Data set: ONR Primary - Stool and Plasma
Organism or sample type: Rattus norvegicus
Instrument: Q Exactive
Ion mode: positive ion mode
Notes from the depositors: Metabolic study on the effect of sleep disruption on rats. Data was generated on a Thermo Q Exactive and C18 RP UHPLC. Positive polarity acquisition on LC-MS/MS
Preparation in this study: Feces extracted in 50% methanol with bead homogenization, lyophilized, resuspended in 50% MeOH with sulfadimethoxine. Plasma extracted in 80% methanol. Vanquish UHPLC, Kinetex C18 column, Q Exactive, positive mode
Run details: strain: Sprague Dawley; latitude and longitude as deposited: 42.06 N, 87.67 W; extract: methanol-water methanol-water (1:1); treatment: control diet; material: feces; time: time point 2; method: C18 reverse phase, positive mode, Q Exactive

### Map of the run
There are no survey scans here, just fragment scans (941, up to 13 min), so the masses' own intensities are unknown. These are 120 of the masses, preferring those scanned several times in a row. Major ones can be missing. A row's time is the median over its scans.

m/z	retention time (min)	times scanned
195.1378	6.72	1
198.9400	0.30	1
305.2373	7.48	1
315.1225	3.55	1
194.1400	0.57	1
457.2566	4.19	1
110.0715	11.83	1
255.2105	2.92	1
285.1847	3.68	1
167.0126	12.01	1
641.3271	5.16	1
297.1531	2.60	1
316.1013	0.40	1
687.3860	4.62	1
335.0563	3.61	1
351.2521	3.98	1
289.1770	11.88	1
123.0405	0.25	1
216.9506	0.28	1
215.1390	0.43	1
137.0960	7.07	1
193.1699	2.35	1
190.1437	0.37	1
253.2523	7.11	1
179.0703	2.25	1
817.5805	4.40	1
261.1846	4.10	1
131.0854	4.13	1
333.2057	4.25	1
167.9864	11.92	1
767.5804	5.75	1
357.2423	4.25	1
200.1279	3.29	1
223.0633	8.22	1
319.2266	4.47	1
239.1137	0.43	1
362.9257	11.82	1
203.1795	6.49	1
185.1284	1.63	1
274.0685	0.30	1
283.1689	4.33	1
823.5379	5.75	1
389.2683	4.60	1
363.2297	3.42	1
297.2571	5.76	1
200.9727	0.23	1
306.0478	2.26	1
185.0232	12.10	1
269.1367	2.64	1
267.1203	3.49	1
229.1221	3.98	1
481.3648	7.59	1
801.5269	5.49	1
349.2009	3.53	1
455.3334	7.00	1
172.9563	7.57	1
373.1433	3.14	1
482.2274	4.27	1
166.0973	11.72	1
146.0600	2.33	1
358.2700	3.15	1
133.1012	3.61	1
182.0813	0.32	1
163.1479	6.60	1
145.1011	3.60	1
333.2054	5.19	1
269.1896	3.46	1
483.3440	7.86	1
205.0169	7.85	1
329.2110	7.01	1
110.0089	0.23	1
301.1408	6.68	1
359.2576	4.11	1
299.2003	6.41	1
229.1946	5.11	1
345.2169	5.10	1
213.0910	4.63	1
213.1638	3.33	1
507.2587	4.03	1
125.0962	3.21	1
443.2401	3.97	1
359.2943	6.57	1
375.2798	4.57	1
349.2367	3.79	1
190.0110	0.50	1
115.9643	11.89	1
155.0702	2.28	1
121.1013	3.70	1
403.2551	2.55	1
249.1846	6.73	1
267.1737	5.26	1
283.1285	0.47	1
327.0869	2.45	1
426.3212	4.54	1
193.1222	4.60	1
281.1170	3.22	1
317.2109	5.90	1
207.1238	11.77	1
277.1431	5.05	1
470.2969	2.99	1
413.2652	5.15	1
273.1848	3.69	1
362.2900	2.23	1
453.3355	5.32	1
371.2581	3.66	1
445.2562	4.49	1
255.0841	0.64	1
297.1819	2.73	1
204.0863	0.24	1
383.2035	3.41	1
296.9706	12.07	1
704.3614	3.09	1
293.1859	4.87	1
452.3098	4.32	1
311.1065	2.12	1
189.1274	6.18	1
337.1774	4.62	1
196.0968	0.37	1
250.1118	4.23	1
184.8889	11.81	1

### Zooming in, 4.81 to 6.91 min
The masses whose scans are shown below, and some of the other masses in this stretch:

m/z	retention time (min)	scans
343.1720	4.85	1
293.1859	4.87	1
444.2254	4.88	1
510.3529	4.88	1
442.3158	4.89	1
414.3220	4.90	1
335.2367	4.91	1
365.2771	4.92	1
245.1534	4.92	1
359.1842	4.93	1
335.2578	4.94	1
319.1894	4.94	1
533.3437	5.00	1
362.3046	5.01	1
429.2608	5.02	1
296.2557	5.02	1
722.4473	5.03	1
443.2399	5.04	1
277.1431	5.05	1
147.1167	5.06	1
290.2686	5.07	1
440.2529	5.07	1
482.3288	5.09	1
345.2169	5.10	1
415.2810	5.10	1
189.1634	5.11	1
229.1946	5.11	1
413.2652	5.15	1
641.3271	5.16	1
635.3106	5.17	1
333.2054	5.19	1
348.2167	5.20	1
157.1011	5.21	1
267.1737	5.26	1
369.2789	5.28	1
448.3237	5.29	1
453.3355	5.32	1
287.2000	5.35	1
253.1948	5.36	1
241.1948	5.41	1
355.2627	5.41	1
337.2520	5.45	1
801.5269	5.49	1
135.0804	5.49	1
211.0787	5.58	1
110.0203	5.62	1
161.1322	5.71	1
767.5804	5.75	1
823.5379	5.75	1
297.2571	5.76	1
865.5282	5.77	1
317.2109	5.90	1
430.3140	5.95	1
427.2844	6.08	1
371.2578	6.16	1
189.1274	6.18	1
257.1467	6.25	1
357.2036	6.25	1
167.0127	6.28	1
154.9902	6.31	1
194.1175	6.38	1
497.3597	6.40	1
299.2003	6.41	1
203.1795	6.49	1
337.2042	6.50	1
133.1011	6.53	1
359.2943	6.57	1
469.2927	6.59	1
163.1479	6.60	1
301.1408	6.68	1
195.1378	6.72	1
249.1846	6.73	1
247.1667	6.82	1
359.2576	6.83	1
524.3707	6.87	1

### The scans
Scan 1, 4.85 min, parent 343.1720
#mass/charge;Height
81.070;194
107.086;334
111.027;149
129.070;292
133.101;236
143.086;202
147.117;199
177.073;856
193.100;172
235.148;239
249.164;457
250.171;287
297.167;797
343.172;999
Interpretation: Tentative composition C21H27O2S+.
Peak formulas, by exact mass: 343.172 = C21H27O2S+ precursor | 297.167 = C20H25S+ loss of CH2O2 | 250.171 = C19H22+• | 249.164 = C19H21+ loss of C2H6O2S | 235.148 = C18H19+ | 193.100 = C15H13+ | 177.073 = C11H13S+ | 147.117 = C11H15+ | 143.086 = C11H11+ | 133.101 = C10H13+ | 129.070 = C10H9+ | 111.027 = C6H7S+ | 107.086 = C8H11+ | 81.070 = C6H9+

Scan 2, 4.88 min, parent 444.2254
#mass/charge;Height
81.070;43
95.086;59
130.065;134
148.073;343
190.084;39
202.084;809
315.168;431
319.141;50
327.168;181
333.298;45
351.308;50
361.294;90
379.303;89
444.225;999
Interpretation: Tentative composition C25H31N3NaO3+.
Peak formulas, by exact mass: 444.225 = C25H31N3NaO3+ precursor | 327.168 = C17H24N2NaO3+ | 315.168 = C16H24N2NaO3+ | 202.084 = C10H13NNaO2+ | 190.084 = C9H13NNaO2+ | 148.073 = C7H11NNaO+ | 130.065 = C9H8N+ | 95.086 = C7H11+ | 81.070 = C6H9+

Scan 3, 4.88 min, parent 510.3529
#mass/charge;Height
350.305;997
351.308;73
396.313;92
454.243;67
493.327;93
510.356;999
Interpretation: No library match. Ranked ion formulas (unconfirmed): C27H48N3O6+ 0.72. Under C27H48N3O6+: assigned product ions: 493.327 C27H45N2O6+, 350.305 C22H40NO2+.

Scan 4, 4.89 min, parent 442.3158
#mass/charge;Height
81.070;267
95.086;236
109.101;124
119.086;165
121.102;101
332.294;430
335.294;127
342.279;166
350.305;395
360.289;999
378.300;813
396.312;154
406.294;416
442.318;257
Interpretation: Likely formula C24H43NO6 ([M+H]+, ion C24H44NO6+).
Peak formulas, by exact mass: 442.318 = C24H44NO6+ precursor | 406.294 = C24H40NO4+ loss of 2 H2O | 396.312 = C23H42NO4+ loss of CH2O2 | 378.300 = C23H40NO3+ loss of CH2O2 + H2O | 360.289 = C23H38NO2+ | 350.305 = C22H40NO2+ loss of C2H4O4 | 342.279 = C23H36NO+ | 335.294 = C22H39O2+ | 332.294 = C22H38NO+ | 121.102 = C9H13+ | 119.086 = C9H11+ | 109.101 = C8H13+ | 95.086 = C7H11+ | 81.070 = C6H9+

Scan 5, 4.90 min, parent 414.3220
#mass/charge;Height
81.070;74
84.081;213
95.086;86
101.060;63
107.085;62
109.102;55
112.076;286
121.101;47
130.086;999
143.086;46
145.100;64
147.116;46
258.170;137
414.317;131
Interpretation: Tentative composition C23H44NO5+. This scan alone may not settle the call.
Peak formulas, by exact mass: 414.317 = C23H44NO5+ precursor | 258.170 = C13H24NO4+ | 147.116 = C11H15+ | 145.100 = C11H13+ | 143.086 = C11H11+ | 130.086 = C6H12NO2+ | 121.101 = C9H13+ | 112.076 = C6H10NO+ | 109.102 = C8H13+ | 107.085 = C8H11+ | 101.060 = C5H9O2+ | 95.086 = C7H11+ | 84.081 = C5H10N+ | 81.070 = C6H9+

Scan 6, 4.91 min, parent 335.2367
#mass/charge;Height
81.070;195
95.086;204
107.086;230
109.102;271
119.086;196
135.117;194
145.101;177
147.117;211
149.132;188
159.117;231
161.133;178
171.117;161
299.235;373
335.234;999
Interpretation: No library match. Formula: undetermined. Fragments with one fitting formula: 171.117 C13H15+, 161.133 C12H17+, 159.117 C12H15+, 149.132 C11H17+, 147.117 C11H15+, 145.101 C11H13+, 135.117 C10H15+, 119.086 C9H11+, 109.102 C8H13+, 107.086 C8H11+, 95.086 C7H11+, 81.070 C6H9+.

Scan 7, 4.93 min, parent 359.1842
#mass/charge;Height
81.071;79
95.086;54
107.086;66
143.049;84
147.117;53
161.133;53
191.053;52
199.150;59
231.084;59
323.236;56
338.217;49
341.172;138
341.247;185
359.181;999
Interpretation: Tentative composition C19H28NaO5+. This scan alone may not settle the call.
Peak formulas, by exact mass: 359.181 = C19H28NaO5+ precursor | 341.172 = C19H26NaO4+ loss of H2O | 161.133 = C12H17+ | 147.117 = C11H15+ | 143.049 = C10H7O+ | 107.086 = C8H11+ | 95.086 = C7H11+ | 81.071 = C6H9+

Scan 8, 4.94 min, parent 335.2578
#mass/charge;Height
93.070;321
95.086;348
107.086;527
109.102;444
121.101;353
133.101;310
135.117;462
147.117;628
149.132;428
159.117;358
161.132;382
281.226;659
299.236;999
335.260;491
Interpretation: Composition C21H35O3+; not identified further. Class: Steroids and steroid derivatives.
Peak formulas, by exact mass: 335.260 = C21H35O3+ precursor | 281.226 = C21H29+ loss of 3 H2O | 161.132 = C12H17+ | 159.117 = C12H15+ | 149.132 = C11H17+ | 147.117 = C11H15+ | 135.117 = C10H15+ | 133.101 = C10H13+ | 121.101 = C9H13+ | 109.102 = C8H13+ | 107.086 = C8H11+ | 95.086 = C7H11+ | 93.070 = C7H9+

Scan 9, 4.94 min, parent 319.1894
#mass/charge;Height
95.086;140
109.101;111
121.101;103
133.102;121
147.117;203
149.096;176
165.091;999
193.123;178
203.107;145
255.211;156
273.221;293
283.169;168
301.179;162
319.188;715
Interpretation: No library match. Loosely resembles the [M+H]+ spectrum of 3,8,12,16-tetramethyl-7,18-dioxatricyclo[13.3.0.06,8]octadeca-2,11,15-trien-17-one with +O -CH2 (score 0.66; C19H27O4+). Ranked ion formulas (unconfirmed): C19H27O4+ 0.84. Under C19H27O4+: fragments: 301.179 C19H25O3+, 283.169 C19H23O2+, 203.107 C13H15O2+, 193.123 C12H17O2+, 165.091 C10H13O2+, 149.096 C10H13O+, 147.117 C11H15+, 133.102 C10H13+, 121.101 C9H13+, 109.101 C8H13+, 95.086 C7H11+. Neutral losses: H2O to 301.179, 2 H2O to 283.169.

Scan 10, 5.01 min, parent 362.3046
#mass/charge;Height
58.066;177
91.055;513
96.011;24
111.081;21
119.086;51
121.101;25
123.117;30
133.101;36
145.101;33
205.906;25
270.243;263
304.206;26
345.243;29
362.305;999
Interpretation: [M]+ of C23H40NO2; a weak lead is C[N+](C)(CCCCCCCCCCCCCC(=O)O)Cc1ccccc1 or something close to it.
Peak formulas, by exact mass: 362.305 = C23H40NO2+ precursor | 270.243 = C16H32NO2+ loss of C7H8 | 145.101 = C11H13+ | 133.101 = C10H13+ | 123.117 = C9H15+ | 121.101 = C9H13+ | 119.086 = C9H11+ | 111.081 = C7H11O+ | 91.055 = C7H7+ | 58.066 = C3H8N+

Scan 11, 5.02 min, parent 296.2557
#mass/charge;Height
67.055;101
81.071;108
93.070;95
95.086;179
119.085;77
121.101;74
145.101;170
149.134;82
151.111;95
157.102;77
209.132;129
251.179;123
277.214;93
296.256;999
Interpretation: Composition C16H35NNaO2+; not identified further. This ion alone may not settle the call.

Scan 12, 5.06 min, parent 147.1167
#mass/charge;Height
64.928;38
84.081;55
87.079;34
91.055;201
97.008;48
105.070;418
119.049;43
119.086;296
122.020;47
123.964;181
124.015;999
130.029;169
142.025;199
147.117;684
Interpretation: Tentative composition C11H15+.

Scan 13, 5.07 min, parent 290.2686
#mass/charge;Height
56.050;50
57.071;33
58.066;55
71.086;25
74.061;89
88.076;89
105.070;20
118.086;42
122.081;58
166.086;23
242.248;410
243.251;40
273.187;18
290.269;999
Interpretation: Likely formula C16H35NO3 ([M+H]+, ion C16H36NO3+). Class: Organonitrogen compounds.
Peak formulas, by exact mass: 290.269 = C16H36NO3+ precursor | 242.248 = C15H32NO+ loss of CH4O2 | 122.081 = C4H12NO3+ | 118.086 = C5H12NO2+ | 105.070 = C8H9+ | 88.076 = C4H10NO+ | 74.061 = C3H8NO+ | 71.086 = C5H11+ | 58.066 = C3H8N+ | 57.071 = C4H9+ | 56.050 = C3H6N+
Structure candidates for C16H35NO3 [M+H]+, most likely first: N,N-bis(2-hydroxyethyl)dodecan-1-amine oxide, CCCCCCCCCCCC[N+]([O-])(CCO)CCO, p=49% | none of these, p=51%

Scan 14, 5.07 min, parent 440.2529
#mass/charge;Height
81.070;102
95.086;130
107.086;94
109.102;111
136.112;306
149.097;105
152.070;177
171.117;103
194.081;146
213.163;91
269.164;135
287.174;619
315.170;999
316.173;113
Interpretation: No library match. Formula: undetermined. Fragments with one fitting formula: 171.117 C13H15+, 152.070 C8H10NO2+, 149.097 C10H13O+, 136.112 C9H14N+, 109.102 C8H13+, 107.086 C8H11+, 95.086 C7H11+, 81.070 C6H9+.

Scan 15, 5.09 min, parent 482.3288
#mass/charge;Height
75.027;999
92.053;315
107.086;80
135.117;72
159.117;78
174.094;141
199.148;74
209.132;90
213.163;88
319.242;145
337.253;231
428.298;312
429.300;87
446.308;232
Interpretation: [M+H]+ of C27H47NO4S; a weak lead is CSCCNC(=O)CCC(C)C1CCC2C3C(O)CC4CC(O)CCC4(C)C3CC(O)C12C or something close to it. Class: Steroids and steroid derivatives.
Peak formulas, by exact mass: 446.308 = C27H44NO2S+ loss of 2 H2O | 428.298 = C27H42NOS+ loss of 3 H2O | 337.253 = C24H33O+ | 319.242 = C24H31+ | 213.163 = C16H21+ | 209.132 = C16H17+ | 199.148 = C15H19+ | 174.094 = C8H16NOS+ | 159.117 = C12H15+ | 135.117 = C10H15+ | 107.086 = C8H11+ | 92.053 = C3H10NS+ | 75.027 = C3H7S+
Structure candidates for C27H47NO4S [M+H]+, most likely first: CSCCNC(=O)CCC(C)C1CCC2C3C(O)CC4CC(O)CCC4(C)C3CC(O)C12C, p=26% | CSCCNC(=O)CCC(C)C1CCC2C3C(O)C(O)C4CC(O)CCC4(C)C3CCC12C, p=14% | CSCCNC(=O)CCC(C)C1C(O)CC2C3C(O)CC4CC(O)CCC4(C)C3CCC21C (in silico), p=3% | none of these, p=57%

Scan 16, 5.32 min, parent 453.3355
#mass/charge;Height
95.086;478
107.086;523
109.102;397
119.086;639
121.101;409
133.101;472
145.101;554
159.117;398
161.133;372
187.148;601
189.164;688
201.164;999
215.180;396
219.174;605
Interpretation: Composition C30H45O3+; not identified further. Class: Prenol lipids.
Peak formulas, by exact mass: 219.174 = C15H23O+ | 215.180 = C16H23+ | 201.164 = C15H21+ | 189.164 = C14H21+ | 187.148 = C14H19+ | 161.133 = C12H17+ | 159.117 = C12H15+ | 145.101 = C11H13+ | 133.101 = C10H13+ | 121.101 = C9H13+ | 119.086 = C9H11+ | 109.102 = C8H13+ | 107.086 = C8H11+ | 95.086 = C7H11+

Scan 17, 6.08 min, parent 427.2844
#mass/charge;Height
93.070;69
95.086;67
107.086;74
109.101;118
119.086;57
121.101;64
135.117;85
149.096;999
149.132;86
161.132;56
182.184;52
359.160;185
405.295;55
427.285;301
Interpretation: Tentative composition C27H39O4+.
Peak formulas, by exact mass: 427.285 = C27H39O4+ precursor | 161.132 = C12H17+ | 149.132 = C11H17+ | 149.096 = C10H13O+ | 135.117 = C10H15+ | 121.101 = C9H13+ | 119.086 = C9H11+ | 109.101 = C8H13+ | 107.086 = C8H11+ | 95.086 = C7H11+ | 93.070 = C7H9+

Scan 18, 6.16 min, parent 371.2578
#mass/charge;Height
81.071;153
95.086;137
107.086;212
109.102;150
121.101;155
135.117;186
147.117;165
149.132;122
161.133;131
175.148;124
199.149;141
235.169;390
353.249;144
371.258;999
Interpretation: Level 3: C24H34O3 | [M+H]+ | CC12CCC(=O)CC1=CC=C1C2CCC2(C)C1CCC2C(C)CCC(=O)O or isomer.
Peak formulas, by exact mass: 371.258 = C24H35O3+ precursor | 235.169 = C15H23O2+ | 199.149 = C15H19+ | 175.148 = C13H19+ | 161.133 = C12H17+ | 149.132 = C11H17+ | 147.117 = C11H15+ | 135.117 = C10H15+ | 121.101 = C9H13+ | 107.086 = C8H11+ | 95.086 = C7H11+

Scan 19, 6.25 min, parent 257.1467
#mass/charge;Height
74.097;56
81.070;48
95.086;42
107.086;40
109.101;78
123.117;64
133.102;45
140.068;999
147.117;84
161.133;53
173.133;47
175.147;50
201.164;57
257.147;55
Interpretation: Tentative composition C10H22N2NaO4+. This scan alone may not settle the call.
Peak formulas, by exact mass: 257.147 = C10H22N2NaO4+ precursor | 140.068 = C5H11NNaO2+ | 133.102 = C10H13+ | 123.117 = C9H15+ | 109.101 = C8H13+ | 107.086 = C8H11+ | 95.086 = C7H11+ | 81.070 = C6H9+ | 74.097 = C4H12N+

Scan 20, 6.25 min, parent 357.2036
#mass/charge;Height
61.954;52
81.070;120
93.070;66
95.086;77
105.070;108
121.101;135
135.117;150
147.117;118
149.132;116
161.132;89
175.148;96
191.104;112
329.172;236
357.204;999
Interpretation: Tentative composition C20H30NaO4+. This scan alone may not settle the call.
Peak formulas, by exact mass: 357.204 = C20H30NaO4+ precursor | 329.172 = C18H26NaO4+ loss of C2H4 | 191.104 = C10H16NaO2+ | 175.148 = C13H19+ | 161.132 = C12H17+ | 149.132 = C11H17+ | 147.117 = C11H15+ | 135.117 = C10H15+ | 121.101 = C9H13+ | 105.070 = C8H9+ | 95.086 = C7H11+ | 93.070 = C7H9+ | 81.070 = C6H9+

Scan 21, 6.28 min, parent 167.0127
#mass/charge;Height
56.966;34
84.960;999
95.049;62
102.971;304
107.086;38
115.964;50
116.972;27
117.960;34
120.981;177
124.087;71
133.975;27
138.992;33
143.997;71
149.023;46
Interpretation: Reads as inorganic or metal-containing ion.

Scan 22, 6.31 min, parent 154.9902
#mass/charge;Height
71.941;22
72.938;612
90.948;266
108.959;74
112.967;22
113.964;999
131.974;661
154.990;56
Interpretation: Reads as inorganic or metal-containing ion.

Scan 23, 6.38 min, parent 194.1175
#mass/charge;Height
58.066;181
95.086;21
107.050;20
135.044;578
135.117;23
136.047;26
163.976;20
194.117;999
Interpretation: Tentatively (4-carboxyphenyl)methyl-trimethylazanium, C[N+](C)(C)Cc1ccc(C(=O)O)cc1 (C11H16NO2, [M]+).
Peak formulas, by exact mass: 194.117 = C11H16NO2+ precursor | 135.117 = C10H15+ loss of CHNO2 | 135.044 = C8H7O2+ loss of C3H9N | 58.066 = C3H8N+
Structure candidates for C11H16NO2 [M]+, most likely first: (4-carboxyphenyl)methyl-trimethylazanium, C[N+](C)(C)Cc1ccc(C(=O)O)cc1, p=58% | (3-carboxyphenyl)methyl-trimethylazanium, C[N+](C)(C)Cc1cccc(C(=O)O)c1, p=6% | none of these, p=36%

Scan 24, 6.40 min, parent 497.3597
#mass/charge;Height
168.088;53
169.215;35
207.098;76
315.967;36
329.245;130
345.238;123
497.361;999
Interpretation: Tentative composition C30H50NaO4+. This scan alone may not settle the call.

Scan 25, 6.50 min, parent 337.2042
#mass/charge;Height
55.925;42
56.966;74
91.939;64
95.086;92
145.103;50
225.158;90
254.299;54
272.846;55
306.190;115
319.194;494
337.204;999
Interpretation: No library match. Ranked ion formulas (unconfirmed): C19H30ClN2O+ 0.19. Neutral losses: H2O to 319.194. Fragments with one fitting formula: 95.086 C7H11+.

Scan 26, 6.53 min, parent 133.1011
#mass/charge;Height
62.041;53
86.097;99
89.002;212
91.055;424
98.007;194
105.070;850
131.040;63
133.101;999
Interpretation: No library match. Formula: undetermined. Neutral losses: C2H4 to 105.070, C3H6 to 91.055. Fragments with one fitting formula: 105.070 C8H9+, 91.055 C7H7+. Commonly read as 91.055 (benzyl or tropylium), though other structures fit.

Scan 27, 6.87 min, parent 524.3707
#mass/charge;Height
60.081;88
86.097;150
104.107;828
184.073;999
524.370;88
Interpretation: Composition C26H55NO7P+; not identified further. Class: Glycerophospholipids.
Peak formulas, by exact mass: 524.370 = C26H55NO7P+ precursor | 184.073 = C5H15NO4P+ | 104.107 = C5H14NO+ | 86.097 = C5H12N+ | 60.081 = C3H10N+

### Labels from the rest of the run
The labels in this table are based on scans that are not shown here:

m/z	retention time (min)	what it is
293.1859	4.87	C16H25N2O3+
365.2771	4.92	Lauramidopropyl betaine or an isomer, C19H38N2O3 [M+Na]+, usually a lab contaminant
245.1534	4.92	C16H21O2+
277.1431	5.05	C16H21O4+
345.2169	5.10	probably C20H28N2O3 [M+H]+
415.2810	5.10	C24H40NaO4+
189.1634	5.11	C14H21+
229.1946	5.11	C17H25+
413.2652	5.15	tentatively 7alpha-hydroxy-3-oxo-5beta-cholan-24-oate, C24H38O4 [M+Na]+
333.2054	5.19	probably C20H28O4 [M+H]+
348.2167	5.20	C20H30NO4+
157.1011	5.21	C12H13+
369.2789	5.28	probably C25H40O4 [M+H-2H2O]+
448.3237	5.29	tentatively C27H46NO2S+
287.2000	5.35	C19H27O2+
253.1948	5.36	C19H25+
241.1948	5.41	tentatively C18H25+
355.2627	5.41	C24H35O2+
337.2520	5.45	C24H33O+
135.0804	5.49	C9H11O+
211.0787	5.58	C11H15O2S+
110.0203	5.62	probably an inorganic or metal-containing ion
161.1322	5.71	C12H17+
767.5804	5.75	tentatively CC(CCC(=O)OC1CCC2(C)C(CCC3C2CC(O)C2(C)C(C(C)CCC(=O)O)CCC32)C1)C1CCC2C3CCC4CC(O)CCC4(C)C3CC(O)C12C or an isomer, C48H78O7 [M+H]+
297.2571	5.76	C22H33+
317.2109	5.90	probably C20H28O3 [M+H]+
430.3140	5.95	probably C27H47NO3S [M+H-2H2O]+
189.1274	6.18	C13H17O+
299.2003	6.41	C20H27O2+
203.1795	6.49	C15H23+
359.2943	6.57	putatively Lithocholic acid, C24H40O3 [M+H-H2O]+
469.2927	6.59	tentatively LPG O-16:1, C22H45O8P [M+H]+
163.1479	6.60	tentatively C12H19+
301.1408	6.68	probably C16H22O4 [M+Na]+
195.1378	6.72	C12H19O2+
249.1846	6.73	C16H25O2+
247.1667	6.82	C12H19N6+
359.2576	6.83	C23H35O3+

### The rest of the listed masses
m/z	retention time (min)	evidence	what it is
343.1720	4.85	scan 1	tentatively C21H27O2S+
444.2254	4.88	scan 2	tentatively C25H31N3NaO3+
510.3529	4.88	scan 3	not assigned
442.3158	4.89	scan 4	probably C24H43NO6 [M+H]+
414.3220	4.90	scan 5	tentatively C23H44NO5+
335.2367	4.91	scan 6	not assigned
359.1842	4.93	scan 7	tentatively C19H28NaO5+
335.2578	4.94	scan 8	C21H35O3+
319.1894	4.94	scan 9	not assigned
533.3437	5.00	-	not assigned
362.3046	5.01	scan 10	tentatively C[N+](C)(CCCCCCCCCCCCCC(=O)O)Cc1ccccc1 or an isomer, C23H40NO2 [M]+
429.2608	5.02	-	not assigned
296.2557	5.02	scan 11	probably C16H35NNaO2+
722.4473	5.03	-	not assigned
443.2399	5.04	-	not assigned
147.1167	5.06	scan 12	tentatively C11H15+
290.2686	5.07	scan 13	probably C16H35NO3 [M+H]+
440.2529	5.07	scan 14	not assigned
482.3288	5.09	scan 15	tentatively CSCCNC(=O)CCC(C)C1CCC2C3C(O)CC4CC(O)CCC4(C)C3CC(O)C12C or an isomer, C27H47NO4S [M+H]+
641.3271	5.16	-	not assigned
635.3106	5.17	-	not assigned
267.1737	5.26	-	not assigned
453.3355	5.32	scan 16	C30H45O3+
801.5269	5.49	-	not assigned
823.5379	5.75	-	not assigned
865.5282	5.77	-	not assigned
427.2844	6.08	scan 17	tentatively C27H39O4+
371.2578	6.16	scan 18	tentatively CC(CCC(=O)O)C1CCC2C3=CC=C4CC(=O)CCC4(C)C3CCC21C or an isomer, C24H34O3 [M+H]+
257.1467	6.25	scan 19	tentatively C10H22N2NaO4+
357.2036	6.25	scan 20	tentatively C20H30NaO4+
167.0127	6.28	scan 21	probably an inorganic or metal-containing ion
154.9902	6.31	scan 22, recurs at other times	probably an inorganic or metal-containing ion (perhaps background, or a peak's tail)
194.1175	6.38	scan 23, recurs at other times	tentatively (4-carboxyphenyl)methyl-trimethylazanium, C11H16NO2 [M]+, usually a lab contaminant (perhaps background, or a peak's tail)
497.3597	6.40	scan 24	tentatively C30H50NaO4+
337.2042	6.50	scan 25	not assigned
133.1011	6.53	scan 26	not assigned
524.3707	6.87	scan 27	C26H55NO7P+